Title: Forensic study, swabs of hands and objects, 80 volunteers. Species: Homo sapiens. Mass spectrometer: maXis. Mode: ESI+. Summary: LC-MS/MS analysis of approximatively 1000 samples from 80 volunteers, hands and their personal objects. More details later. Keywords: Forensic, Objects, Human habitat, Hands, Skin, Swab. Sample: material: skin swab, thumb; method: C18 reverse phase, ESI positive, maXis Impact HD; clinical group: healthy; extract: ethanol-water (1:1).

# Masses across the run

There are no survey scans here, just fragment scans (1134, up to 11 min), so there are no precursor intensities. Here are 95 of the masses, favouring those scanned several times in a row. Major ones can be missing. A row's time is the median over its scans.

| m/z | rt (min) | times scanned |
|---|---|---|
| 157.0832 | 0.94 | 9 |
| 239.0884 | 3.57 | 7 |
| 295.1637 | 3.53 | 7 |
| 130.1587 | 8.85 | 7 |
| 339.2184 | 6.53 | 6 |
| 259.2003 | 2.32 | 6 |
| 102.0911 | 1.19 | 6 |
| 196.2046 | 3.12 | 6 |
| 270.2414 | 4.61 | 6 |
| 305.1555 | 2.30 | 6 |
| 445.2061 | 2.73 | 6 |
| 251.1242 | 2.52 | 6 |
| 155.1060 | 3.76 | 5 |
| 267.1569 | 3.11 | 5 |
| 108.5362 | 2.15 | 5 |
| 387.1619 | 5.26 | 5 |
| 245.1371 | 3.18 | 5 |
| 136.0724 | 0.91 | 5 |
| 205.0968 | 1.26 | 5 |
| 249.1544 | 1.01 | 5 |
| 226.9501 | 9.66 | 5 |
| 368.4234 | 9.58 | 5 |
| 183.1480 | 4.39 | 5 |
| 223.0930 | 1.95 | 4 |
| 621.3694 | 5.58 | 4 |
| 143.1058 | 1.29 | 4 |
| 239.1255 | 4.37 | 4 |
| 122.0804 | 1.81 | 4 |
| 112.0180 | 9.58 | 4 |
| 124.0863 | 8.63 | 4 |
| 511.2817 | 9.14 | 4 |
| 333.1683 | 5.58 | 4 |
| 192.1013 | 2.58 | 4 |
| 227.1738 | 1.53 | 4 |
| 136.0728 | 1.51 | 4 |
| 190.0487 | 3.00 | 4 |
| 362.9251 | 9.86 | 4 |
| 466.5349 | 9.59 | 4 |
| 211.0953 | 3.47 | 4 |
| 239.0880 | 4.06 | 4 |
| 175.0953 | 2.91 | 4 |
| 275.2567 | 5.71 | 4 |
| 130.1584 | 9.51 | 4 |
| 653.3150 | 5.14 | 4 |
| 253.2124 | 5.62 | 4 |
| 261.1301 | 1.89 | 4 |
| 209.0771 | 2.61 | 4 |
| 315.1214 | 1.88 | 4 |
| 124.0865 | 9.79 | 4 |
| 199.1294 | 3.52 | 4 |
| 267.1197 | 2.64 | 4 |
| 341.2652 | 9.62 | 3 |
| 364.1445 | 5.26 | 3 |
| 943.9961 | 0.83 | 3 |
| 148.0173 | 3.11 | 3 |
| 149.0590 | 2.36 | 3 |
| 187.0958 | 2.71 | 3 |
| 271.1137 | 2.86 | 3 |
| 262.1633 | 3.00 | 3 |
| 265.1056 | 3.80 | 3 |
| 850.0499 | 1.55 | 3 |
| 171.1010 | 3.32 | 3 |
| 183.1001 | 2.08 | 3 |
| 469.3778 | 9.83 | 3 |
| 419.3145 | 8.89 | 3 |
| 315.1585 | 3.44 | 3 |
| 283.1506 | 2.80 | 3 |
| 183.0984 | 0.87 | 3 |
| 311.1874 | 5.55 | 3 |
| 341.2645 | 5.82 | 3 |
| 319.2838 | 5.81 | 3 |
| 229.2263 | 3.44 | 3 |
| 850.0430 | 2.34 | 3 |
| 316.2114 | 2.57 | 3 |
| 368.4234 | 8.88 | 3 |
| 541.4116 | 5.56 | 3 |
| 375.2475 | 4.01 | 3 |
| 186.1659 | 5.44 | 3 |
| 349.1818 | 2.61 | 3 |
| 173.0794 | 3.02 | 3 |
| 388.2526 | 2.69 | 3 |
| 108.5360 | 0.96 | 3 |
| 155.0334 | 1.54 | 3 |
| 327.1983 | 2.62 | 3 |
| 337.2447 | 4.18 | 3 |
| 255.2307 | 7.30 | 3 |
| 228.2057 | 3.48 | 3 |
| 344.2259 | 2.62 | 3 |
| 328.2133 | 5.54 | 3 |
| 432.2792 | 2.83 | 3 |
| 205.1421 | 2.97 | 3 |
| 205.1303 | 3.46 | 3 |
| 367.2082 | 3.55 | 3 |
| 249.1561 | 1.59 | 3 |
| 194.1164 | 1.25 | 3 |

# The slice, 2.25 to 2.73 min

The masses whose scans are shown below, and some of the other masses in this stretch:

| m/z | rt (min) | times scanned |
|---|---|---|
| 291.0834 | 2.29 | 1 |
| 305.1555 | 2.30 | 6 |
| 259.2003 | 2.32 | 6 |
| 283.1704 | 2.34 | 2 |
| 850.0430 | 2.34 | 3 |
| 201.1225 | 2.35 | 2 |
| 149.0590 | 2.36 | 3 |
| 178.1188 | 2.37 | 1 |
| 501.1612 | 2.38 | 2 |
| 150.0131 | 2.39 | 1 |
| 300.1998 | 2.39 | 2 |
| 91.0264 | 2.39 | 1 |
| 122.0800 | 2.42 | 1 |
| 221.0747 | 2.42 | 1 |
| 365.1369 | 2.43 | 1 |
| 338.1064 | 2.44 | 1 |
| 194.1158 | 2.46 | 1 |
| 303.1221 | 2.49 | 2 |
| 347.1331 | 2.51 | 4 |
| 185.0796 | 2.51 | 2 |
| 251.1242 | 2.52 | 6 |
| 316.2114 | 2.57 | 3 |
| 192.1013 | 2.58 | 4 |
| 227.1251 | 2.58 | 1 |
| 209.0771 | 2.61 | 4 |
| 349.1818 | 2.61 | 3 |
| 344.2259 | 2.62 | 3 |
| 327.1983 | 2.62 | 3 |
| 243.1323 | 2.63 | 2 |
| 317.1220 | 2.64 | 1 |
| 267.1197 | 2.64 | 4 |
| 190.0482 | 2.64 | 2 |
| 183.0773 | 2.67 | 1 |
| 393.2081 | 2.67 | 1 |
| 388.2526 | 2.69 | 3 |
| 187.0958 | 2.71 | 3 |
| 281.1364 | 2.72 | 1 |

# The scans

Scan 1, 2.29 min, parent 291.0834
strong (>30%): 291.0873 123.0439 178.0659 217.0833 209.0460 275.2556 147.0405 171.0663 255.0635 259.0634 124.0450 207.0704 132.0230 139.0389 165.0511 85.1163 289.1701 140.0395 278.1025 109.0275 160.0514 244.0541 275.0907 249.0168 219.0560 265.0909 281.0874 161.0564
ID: Best ion formula, uncertain: C15H15O6+. A better scan would help confirm this. Some main peaks are unassigned, so the spectrum may be mixed.

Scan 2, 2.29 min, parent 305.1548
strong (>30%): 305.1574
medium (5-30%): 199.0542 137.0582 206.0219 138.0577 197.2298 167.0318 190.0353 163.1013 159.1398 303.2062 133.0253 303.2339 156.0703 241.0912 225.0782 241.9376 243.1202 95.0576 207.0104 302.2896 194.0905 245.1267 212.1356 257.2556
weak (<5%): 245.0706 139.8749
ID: Composition C12H26NaO7+; not identified further. Another ion of the same compound would help confirm this.

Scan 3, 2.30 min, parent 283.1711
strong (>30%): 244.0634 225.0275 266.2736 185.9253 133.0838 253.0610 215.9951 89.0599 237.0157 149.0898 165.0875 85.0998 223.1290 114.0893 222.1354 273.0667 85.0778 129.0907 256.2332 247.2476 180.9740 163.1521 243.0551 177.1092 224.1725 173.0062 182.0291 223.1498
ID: Mass differences fit C2H4O2 to 223.1498. Low-mass fragments fit 89.0599 C4H9O2+, 85.0998 C6H13+. Possible markers: 89.0599 (polyethylene glycol unit).

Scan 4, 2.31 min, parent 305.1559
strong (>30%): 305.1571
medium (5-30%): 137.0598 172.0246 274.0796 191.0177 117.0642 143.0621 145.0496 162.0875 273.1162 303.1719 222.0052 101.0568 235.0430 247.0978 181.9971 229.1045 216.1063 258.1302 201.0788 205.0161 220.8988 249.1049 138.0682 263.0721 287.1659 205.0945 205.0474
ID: Best ion formula, uncertain: C12H26NaO7+. Another ion of the same compound would help confirm this.

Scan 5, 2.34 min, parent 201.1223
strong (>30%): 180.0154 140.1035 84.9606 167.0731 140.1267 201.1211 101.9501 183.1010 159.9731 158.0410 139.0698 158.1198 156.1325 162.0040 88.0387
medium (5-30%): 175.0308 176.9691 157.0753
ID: Best ion formula, uncertain: C9H17N2O3+. A better scan would help confirm this. Some main peaks are unassigned, so the spectrum may be mixed.

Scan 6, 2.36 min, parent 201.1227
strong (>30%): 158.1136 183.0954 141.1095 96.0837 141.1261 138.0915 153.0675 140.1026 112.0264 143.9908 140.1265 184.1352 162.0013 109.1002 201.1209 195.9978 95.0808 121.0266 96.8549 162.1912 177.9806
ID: Composition C9H17N2O3+; not identified further. A better scan would help confirm this. Some main peaks are unassigned, so the spectrum may be mixed.

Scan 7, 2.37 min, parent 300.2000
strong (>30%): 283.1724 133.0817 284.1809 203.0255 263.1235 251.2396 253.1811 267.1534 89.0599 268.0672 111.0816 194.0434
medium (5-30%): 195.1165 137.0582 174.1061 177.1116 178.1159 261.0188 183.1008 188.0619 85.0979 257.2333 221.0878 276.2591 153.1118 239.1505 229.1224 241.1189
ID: Best ion formula, uncertain: C12H30NO7+. A better scan would help confirm this. Some main peaks are unassigned, so the spectrum may be mixed.

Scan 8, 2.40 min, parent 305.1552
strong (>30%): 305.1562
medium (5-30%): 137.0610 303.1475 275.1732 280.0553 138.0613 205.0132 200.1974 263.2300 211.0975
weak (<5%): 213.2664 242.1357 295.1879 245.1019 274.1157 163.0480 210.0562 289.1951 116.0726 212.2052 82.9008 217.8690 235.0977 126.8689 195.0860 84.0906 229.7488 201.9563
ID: Composition C12H26NaO7+; not identified further. Another ion of the same compound would help confirm this.

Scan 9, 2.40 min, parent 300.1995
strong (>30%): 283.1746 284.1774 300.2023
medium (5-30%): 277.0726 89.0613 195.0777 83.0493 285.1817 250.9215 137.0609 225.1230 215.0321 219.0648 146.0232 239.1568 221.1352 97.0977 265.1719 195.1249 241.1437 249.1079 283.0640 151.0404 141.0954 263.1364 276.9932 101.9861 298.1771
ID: Best ion formula, uncertain: C12H30NO7+. A better scan would help confirm this. Some main peaks are unassigned, so the spectrum may be mixed.

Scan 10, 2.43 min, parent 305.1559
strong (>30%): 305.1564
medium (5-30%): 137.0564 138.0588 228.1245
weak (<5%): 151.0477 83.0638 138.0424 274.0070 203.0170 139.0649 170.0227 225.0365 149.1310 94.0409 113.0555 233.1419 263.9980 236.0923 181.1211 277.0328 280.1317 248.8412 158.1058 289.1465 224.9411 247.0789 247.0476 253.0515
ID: Best ion formula, uncertain: C12H26NaO7+. Another ion of the same compound would help confirm this.

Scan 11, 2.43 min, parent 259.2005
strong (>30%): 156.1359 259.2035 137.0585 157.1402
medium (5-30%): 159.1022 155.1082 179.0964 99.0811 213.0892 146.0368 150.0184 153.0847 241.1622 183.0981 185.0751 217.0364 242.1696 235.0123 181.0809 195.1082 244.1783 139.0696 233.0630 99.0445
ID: Low-mass fragments fit 99.0811 C6H11O+, 99.0445 C5H7O2+.

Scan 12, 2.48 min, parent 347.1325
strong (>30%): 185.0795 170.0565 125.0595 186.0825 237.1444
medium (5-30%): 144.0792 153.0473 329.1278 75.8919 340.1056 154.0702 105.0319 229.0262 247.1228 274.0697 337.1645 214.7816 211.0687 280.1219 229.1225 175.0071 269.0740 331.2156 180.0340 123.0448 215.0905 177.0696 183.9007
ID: C15H23O9+; most likely C15H22O9 as [M+H]+. No structure assigned. Some main peaks are unassigned, so the spectrum may be mixed.

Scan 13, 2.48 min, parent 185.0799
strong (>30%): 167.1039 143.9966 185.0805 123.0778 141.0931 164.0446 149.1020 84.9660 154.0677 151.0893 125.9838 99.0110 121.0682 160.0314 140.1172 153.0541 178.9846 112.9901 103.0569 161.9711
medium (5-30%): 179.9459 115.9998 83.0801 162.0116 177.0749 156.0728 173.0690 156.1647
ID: Best ion formula, uncertain: C9H13O4+. A better scan would help confirm this. Some main peaks are unassigned, so the spectrum may be mixed.

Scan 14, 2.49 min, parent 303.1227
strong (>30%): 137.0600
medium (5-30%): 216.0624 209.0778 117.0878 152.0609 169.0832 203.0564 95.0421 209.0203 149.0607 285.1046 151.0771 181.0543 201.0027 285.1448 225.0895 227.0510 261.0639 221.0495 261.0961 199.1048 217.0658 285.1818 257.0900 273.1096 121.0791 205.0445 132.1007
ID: Best ion formula, uncertain: C17H19O5+. Some main peaks are unassigned, so the spectrum may be mixed.

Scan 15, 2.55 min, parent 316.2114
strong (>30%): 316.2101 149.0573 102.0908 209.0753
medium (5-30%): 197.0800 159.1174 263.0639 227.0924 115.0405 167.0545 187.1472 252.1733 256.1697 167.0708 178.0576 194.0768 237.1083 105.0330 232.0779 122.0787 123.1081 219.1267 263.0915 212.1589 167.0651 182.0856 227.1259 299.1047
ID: Low-mass fragments fit 159.1174 C12H15+.

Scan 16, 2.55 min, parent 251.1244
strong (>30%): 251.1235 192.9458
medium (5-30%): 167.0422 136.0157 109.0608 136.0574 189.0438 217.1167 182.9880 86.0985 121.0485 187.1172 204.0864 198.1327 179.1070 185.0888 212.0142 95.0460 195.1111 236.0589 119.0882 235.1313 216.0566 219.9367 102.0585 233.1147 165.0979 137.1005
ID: Best ion formula, uncertain: C12H20NaO4+. A better scan would help confirm this. Some main peaks are unassigned, so the spectrum may be mixed.

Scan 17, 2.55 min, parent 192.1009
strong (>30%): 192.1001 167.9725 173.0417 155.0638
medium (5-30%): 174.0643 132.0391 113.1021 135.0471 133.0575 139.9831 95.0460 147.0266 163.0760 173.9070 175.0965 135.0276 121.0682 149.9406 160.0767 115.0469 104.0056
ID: Best ion formula, uncertain: C11H14NO2+. A better scan would help confirm this. Some main peaks are unassigned, so the spectrum may be mixed.

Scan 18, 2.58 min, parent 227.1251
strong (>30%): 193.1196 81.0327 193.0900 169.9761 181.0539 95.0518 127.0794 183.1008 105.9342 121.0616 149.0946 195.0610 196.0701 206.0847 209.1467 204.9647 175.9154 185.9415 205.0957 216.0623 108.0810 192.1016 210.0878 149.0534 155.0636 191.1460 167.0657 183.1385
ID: Low-mass fragments fit 108.0810 C7H10N+.

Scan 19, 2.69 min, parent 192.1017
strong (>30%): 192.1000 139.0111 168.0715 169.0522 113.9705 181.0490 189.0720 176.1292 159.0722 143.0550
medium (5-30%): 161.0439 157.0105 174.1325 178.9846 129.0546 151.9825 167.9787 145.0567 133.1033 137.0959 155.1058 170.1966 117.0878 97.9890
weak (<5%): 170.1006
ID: Best ion formula, uncertain: C11H14NO2+. Some main peaks are unassigned, so the spectrum may be mixed.

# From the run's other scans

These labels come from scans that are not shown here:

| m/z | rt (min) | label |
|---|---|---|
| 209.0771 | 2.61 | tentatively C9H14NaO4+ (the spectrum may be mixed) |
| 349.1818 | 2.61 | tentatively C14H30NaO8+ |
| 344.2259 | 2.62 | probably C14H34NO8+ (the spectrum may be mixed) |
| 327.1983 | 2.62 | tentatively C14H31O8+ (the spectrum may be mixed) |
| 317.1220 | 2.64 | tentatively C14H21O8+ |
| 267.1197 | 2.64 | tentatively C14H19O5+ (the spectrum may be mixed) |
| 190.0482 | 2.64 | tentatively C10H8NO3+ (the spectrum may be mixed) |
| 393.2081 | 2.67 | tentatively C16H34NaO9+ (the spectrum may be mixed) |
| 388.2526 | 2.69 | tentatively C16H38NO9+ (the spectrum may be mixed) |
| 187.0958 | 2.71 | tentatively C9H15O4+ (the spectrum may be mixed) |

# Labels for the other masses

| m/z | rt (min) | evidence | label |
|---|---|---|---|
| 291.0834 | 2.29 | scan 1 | tentatively C15H15O6+ (the spectrum may be mixed) |
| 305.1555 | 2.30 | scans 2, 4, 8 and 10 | probably C12H26NaO7+ |
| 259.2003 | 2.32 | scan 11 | unlabelled |
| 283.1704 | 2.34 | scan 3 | unlabelled |
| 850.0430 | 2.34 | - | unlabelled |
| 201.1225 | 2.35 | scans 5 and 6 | tentatively C9H17N2O3+ (the spectrum may be mixed) |
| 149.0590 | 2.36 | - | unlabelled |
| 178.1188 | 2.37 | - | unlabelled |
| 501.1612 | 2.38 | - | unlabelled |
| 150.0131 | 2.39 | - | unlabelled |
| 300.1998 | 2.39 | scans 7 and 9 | tentatively C12H30NO7+ (the spectrum may be mixed) |
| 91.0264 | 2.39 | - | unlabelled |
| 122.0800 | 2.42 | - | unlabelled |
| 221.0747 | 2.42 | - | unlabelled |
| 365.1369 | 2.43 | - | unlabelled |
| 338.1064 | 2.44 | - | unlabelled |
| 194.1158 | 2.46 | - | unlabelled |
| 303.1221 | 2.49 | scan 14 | tentatively C17H19O5+ (the spectrum may be mixed) |
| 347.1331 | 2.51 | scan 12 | probably C15H22O9 [M+H]+ (the spectrum may be mixed) |
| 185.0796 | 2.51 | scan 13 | tentatively C9H13O4+ (the spectrum may be mixed) |
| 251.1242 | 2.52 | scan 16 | tentatively C12H20NaO4+ (the spectrum may be mixed) |
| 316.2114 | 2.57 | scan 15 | unlabelled |
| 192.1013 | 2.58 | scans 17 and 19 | tentatively C11H14NO2+ (the spectrum may be mixed) |
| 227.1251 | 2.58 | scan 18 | unlabelled |
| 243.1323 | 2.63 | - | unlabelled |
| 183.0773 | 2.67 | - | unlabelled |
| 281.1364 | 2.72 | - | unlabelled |